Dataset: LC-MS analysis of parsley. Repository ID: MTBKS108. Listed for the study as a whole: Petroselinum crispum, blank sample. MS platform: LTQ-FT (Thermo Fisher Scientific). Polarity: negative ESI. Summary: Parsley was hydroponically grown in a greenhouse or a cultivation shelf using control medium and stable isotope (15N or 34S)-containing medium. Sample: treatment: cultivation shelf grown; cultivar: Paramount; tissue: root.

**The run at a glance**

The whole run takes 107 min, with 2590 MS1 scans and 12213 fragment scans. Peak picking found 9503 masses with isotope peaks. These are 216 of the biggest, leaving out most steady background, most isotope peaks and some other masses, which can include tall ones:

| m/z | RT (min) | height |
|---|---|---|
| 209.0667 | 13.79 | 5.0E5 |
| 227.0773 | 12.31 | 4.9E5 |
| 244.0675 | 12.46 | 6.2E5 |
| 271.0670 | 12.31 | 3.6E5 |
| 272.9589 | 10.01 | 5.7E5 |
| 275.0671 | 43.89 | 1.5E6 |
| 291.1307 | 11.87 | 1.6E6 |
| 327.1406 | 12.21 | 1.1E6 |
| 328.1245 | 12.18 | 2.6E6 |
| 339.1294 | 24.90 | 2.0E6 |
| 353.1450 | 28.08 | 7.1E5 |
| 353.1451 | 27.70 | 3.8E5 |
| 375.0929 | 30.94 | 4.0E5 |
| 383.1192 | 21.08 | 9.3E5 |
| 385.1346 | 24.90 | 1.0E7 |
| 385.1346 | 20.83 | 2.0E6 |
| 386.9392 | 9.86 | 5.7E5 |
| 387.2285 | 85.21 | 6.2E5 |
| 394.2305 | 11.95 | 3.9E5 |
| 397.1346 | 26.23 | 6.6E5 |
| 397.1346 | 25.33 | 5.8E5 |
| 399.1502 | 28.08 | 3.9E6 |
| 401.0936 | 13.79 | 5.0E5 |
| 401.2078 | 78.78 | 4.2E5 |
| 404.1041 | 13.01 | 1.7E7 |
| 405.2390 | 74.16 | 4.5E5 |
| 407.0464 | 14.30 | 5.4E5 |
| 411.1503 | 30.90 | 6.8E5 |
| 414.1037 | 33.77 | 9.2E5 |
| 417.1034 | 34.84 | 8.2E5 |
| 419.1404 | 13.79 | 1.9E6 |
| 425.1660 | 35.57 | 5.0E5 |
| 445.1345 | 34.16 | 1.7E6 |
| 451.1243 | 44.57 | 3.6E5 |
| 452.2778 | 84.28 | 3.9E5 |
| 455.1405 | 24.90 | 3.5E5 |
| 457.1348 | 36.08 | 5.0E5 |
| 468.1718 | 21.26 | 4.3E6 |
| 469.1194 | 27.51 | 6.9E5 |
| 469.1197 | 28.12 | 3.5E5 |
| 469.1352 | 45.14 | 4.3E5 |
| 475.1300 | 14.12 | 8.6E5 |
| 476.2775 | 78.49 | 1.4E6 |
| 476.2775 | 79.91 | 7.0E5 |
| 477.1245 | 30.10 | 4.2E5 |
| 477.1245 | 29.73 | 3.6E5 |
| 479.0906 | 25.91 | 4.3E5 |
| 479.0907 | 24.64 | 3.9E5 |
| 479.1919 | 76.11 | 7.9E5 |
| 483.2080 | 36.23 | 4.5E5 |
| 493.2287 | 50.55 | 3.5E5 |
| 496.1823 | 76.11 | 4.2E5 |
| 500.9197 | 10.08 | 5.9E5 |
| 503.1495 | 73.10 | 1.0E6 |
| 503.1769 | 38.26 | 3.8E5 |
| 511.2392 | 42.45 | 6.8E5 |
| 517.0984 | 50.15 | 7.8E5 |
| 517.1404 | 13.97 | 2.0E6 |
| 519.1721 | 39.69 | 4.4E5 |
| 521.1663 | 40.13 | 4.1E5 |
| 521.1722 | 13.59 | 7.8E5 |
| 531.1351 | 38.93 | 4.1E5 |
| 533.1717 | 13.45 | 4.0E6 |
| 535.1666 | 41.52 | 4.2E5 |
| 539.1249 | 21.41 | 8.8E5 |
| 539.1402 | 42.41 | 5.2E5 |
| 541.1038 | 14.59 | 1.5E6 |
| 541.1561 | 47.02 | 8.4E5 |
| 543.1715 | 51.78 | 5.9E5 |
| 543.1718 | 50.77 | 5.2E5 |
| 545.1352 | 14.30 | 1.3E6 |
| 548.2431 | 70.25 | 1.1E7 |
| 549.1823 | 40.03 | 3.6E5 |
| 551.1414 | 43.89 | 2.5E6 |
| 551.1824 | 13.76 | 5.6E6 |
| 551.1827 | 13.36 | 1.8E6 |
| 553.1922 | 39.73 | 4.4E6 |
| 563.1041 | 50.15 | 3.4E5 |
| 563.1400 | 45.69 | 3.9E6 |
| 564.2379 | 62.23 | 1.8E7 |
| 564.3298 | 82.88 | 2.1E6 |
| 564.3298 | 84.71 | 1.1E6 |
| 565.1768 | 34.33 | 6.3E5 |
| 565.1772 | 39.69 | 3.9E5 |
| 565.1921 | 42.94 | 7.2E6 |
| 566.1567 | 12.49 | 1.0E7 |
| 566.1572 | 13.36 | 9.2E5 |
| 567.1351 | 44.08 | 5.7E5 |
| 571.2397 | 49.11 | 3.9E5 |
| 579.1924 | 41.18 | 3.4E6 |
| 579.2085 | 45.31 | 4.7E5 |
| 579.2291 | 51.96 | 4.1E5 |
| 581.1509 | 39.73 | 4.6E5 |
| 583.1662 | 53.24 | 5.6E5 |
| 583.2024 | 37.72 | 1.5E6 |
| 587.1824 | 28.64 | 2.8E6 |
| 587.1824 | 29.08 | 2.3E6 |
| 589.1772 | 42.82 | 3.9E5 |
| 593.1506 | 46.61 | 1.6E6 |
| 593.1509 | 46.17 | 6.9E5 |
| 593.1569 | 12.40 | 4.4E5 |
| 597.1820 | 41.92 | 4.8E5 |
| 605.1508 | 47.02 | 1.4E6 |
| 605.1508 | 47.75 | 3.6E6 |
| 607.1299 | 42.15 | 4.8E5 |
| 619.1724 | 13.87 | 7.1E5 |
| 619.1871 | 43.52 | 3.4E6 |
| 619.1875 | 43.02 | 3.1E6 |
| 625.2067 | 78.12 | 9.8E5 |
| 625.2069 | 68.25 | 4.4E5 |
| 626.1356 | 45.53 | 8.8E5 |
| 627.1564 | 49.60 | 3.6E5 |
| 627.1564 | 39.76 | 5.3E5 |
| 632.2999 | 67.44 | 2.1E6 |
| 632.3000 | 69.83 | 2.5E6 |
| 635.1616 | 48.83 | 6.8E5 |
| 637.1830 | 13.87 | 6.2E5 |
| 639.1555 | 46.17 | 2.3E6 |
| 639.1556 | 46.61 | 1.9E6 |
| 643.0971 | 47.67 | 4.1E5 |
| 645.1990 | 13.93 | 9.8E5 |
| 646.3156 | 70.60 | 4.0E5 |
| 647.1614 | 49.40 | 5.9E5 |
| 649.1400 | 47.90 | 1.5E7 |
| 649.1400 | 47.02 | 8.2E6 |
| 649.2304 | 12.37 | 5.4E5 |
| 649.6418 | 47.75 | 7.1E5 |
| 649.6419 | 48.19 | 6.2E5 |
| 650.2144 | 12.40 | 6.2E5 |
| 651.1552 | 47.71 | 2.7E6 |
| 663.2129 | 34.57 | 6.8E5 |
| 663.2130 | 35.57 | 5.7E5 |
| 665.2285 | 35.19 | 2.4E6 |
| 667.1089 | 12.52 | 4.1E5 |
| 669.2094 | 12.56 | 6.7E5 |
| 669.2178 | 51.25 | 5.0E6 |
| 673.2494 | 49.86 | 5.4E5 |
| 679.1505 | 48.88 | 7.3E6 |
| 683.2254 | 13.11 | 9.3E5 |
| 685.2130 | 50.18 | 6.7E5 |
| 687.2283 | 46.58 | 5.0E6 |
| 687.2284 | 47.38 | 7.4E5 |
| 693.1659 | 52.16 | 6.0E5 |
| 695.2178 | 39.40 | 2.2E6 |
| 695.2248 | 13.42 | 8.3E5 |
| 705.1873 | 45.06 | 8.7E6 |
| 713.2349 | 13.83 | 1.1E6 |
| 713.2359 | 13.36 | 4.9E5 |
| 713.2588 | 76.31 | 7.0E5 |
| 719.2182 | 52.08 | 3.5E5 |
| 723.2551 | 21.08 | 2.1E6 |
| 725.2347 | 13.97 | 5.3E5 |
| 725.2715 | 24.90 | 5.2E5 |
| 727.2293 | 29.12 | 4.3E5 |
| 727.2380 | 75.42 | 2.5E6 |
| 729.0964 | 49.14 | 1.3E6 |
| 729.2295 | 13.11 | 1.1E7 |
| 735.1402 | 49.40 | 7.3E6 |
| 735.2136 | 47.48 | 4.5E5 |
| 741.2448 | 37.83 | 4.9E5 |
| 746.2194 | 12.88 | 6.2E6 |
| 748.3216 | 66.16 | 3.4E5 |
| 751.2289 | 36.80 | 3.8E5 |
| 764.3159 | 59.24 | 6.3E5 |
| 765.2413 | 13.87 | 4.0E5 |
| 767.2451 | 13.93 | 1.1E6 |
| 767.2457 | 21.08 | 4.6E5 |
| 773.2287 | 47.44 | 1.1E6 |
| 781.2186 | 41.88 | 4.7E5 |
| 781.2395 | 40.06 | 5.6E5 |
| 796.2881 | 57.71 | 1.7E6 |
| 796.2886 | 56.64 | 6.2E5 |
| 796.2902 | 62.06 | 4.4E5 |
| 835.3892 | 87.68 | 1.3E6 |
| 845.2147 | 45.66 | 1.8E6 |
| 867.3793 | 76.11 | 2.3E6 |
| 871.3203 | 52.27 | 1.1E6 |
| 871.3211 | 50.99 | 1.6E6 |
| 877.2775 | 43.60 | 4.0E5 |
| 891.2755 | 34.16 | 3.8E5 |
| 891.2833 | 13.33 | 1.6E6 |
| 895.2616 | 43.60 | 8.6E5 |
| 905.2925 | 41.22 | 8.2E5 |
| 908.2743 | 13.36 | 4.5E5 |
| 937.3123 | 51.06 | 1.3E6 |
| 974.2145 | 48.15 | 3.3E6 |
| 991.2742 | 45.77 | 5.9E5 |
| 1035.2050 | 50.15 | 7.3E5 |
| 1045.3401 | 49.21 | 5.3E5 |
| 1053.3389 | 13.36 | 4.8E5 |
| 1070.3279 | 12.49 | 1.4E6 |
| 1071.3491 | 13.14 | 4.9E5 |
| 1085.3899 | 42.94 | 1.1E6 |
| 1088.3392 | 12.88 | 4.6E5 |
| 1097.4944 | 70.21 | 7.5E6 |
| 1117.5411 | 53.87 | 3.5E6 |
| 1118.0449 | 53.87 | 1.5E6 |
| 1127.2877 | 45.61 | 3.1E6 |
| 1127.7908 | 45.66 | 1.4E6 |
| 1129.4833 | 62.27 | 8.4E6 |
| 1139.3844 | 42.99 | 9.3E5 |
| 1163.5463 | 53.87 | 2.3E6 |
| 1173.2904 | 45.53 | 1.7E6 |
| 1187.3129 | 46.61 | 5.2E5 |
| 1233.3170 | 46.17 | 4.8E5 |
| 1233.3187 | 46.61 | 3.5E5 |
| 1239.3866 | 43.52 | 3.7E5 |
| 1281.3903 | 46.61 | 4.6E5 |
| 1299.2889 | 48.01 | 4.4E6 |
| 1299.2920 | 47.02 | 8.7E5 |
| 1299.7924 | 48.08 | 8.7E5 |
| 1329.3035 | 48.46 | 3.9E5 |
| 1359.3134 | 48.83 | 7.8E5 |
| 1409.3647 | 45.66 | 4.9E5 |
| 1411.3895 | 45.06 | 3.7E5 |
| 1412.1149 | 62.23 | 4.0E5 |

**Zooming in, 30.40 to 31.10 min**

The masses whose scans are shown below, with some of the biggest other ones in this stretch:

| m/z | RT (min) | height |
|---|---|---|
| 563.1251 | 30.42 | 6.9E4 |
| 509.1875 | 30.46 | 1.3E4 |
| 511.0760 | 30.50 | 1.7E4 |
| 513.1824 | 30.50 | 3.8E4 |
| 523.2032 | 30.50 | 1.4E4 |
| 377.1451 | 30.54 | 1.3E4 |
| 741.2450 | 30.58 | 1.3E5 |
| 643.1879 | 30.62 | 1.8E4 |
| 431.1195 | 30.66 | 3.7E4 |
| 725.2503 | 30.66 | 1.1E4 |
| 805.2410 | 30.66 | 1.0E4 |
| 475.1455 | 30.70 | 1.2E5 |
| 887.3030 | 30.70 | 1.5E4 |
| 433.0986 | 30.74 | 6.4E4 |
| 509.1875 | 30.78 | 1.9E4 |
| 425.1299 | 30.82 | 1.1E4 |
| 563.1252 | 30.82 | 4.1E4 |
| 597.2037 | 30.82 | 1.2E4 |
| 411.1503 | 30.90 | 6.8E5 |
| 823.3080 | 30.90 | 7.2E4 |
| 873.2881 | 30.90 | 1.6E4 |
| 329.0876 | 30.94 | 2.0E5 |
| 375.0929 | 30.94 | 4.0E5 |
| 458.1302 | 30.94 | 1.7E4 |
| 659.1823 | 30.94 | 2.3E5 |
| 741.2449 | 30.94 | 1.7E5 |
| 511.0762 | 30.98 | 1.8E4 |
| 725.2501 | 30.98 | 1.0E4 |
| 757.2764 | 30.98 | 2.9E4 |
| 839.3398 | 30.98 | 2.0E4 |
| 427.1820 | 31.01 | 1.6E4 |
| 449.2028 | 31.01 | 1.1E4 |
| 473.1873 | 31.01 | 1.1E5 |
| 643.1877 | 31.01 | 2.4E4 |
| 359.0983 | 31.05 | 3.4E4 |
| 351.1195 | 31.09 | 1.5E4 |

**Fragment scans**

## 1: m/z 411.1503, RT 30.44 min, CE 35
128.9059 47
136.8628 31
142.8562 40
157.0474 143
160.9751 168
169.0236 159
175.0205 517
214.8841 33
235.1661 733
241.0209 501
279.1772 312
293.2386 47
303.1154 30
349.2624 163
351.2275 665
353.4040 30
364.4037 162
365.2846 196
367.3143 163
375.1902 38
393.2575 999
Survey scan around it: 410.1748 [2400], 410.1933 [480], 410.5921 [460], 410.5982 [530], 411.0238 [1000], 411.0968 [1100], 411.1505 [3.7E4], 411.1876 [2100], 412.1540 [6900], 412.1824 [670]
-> Ion formula probably C16H27O12-. Some main peaks are unassigned, so the spectrum may be mixed.

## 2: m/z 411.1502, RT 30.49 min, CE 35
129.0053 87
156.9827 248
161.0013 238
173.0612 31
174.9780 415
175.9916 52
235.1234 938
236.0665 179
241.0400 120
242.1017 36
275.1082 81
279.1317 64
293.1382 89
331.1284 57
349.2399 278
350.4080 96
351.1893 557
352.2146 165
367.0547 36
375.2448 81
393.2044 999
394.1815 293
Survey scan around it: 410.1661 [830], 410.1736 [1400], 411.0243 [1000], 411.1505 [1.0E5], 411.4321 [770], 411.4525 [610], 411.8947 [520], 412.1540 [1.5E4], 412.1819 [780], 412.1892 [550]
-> Ion formula C16H27O12-; adduct and structure open. This scan alone may not settle the call. Some main peaks are unassigned, so the spectrum may be mixed.

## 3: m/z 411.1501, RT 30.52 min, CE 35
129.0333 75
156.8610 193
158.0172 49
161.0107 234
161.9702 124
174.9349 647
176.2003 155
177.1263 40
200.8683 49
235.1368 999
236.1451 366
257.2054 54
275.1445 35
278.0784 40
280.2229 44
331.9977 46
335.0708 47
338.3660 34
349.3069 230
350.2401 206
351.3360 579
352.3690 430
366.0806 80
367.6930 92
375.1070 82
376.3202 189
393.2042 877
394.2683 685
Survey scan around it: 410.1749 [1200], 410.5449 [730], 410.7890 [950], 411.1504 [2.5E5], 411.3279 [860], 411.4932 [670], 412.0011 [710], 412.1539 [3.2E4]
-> Ion formula C16H27O12-; adduct and structure open. This scan alone may not settle the call. Some main peaks are unassigned, so the spectrum may be mixed.

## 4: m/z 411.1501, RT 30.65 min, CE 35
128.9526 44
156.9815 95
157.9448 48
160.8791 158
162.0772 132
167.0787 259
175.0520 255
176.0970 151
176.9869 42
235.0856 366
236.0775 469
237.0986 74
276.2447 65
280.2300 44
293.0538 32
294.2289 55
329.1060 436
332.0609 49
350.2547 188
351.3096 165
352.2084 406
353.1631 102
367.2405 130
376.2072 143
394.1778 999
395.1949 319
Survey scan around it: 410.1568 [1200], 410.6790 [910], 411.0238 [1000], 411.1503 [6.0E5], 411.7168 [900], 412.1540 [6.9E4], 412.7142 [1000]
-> Ion formula C16H27O12-; adduct and structure open. This scan alone may not settle the call. Some main peaks are unassigned, so the spectrum may be mixed.

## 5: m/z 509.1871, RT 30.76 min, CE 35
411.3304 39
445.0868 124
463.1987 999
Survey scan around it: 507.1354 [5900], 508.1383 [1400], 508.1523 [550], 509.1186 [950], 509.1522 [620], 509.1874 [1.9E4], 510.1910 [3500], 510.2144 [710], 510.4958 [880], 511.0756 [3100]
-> Tentative formulas, best first: C29H28F3N2OS- 0.38. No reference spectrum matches.

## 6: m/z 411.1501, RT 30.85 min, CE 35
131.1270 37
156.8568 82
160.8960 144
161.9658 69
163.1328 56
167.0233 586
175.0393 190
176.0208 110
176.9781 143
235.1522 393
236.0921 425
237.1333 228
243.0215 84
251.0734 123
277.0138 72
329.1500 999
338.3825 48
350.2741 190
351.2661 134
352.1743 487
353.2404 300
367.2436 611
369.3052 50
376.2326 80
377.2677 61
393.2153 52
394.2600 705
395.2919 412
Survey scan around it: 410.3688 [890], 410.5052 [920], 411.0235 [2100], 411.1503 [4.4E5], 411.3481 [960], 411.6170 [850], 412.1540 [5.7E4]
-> Ion formula C16H27O12-; adduct and structure open. This scan alone may not settle the call. Some main peaks are unassigned, so the spectrum may be mixed.

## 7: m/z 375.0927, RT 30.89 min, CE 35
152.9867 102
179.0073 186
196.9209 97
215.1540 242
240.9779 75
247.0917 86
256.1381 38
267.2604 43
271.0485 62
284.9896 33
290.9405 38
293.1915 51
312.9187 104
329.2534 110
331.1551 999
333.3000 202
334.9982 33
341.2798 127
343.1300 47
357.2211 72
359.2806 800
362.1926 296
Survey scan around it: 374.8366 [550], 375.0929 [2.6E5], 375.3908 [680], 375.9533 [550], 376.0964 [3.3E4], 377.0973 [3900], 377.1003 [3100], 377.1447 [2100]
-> Ion formula probably C15H19O11-. Another ion of the same compound would help confirm this. Some main peaks are unassigned, so the spectrum may be mixed.

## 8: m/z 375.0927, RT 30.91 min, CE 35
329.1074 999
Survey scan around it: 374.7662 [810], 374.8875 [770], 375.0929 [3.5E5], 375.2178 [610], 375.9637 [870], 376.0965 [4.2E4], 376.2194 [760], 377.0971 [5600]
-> Ion formula probably C15H19O11-. Another ion of the same compound would help confirm this. Some main peaks are unassigned, so the spectrum may be mixed.

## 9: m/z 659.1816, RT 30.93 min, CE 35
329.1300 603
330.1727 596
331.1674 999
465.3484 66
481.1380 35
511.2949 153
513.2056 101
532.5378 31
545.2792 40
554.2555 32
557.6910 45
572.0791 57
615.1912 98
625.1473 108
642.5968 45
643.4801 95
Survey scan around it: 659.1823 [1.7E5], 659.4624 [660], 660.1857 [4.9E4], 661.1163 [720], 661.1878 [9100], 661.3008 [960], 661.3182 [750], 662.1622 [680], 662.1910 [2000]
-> Ion formula probably C28H35O18-. This scan alone may not settle the call. Some main peaks are unassigned, so the spectrum may be mixed.

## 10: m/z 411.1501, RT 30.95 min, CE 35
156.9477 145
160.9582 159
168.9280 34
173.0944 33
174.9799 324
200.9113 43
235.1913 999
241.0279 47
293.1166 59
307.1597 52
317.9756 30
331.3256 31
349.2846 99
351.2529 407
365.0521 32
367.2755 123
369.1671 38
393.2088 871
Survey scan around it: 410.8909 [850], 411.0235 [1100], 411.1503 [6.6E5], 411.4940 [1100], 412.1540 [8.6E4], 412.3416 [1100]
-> Ion formula C16H27O12-; adduct and structure open. This scan alone may not settle the call. Some main peaks are unassigned, so the spectrum may be mixed.

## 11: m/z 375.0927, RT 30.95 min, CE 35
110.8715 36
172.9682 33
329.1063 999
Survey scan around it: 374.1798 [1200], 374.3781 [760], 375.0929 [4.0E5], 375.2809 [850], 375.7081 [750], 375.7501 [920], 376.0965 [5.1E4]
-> Ion formula probably C15H19O11-. Another ion of the same compound would help confirm this. Some main peaks are unassigned, so the spectrum may be mixed.

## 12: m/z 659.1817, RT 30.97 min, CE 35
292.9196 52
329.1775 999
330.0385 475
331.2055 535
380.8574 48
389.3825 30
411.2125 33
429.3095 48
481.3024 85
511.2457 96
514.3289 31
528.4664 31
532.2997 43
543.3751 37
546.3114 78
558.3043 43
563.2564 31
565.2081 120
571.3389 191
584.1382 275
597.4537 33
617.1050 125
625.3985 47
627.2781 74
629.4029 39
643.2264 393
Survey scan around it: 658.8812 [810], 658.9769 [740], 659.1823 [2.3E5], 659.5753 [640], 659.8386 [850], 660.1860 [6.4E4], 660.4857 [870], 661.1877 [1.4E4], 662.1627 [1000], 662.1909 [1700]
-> Ion formula probably C28H35O18-.

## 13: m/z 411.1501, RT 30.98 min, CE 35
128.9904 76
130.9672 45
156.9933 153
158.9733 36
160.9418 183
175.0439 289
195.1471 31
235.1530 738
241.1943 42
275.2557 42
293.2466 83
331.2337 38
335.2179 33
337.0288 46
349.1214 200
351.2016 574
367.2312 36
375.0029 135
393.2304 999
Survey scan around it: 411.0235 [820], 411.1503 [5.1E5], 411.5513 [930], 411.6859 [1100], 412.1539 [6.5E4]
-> Ion formula C16H27O12-; adduct and structure open. This scan alone may not settle the call. Some main peaks are unassigned, so the spectrum may be mixed.

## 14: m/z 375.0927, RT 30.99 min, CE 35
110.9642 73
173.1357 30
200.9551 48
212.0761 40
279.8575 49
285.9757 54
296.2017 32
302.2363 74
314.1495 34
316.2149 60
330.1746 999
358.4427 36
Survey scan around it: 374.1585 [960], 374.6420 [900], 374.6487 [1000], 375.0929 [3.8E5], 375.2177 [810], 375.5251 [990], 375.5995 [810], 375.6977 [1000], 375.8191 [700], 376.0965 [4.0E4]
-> Ion formula probably C15H19O11-. Another ion of the same compound would help confirm this. Some main peaks are unassigned, so the spectrum may be mixed.

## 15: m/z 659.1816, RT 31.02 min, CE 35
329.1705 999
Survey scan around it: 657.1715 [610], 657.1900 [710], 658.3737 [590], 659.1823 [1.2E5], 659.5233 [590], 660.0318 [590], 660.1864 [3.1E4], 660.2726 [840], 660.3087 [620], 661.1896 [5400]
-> Ion formula probably C28H35O18-. This scan alone may not settle the call. Some main peaks are unassigned, so the spectrum may be mixed.

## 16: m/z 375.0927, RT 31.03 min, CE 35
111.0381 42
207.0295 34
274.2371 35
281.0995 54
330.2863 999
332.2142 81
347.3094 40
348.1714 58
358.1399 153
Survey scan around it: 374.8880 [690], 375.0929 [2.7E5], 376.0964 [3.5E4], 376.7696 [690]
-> Ion formula probably C15H19O11-. Another ion of the same compound would help confirm this. Some main peaks are unassigned, so the spectrum may be mixed.

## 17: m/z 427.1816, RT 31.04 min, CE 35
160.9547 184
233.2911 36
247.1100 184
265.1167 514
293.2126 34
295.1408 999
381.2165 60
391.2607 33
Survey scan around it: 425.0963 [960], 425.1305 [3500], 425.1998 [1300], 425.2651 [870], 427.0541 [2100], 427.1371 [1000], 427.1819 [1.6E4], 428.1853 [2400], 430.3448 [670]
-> Ion formula probably C17H31O12-.
Peaks:
- 295.1408 = C12H23O8-

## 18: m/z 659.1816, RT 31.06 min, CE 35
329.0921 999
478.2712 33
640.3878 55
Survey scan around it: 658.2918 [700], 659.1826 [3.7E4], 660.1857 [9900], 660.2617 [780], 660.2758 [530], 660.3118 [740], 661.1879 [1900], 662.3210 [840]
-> Ion formula probably C28H35O18-. This scan alone may not settle the call. Some main peaks are unassigned, so the spectrum may be mixed.

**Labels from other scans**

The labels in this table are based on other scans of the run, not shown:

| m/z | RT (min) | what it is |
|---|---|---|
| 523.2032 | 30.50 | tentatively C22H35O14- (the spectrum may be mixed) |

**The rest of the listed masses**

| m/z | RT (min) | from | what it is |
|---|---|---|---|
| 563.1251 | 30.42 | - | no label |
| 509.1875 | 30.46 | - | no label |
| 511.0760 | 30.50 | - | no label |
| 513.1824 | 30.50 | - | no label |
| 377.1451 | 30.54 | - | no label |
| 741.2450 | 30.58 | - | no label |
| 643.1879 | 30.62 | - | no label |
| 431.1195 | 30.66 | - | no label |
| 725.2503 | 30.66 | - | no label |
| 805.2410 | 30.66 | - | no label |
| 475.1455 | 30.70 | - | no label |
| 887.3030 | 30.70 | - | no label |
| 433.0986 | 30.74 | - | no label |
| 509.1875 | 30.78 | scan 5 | no label |
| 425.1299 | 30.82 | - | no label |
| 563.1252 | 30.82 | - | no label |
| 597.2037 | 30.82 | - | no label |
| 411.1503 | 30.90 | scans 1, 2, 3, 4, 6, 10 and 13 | tentatively C16H27O12- (the spectrum may be mixed) |
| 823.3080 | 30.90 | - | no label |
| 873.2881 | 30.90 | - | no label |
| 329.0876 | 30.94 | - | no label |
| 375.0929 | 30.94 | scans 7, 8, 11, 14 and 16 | tentatively C15H19O11- (the spectrum may be mixed) |
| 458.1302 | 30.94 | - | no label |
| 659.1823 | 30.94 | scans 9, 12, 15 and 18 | tentatively C28H35O18- (the spectrum may be mixed) |
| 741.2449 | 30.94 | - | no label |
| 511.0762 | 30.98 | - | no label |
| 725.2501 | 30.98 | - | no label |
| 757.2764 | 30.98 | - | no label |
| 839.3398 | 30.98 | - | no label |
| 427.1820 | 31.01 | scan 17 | tentatively C17H31O12- |
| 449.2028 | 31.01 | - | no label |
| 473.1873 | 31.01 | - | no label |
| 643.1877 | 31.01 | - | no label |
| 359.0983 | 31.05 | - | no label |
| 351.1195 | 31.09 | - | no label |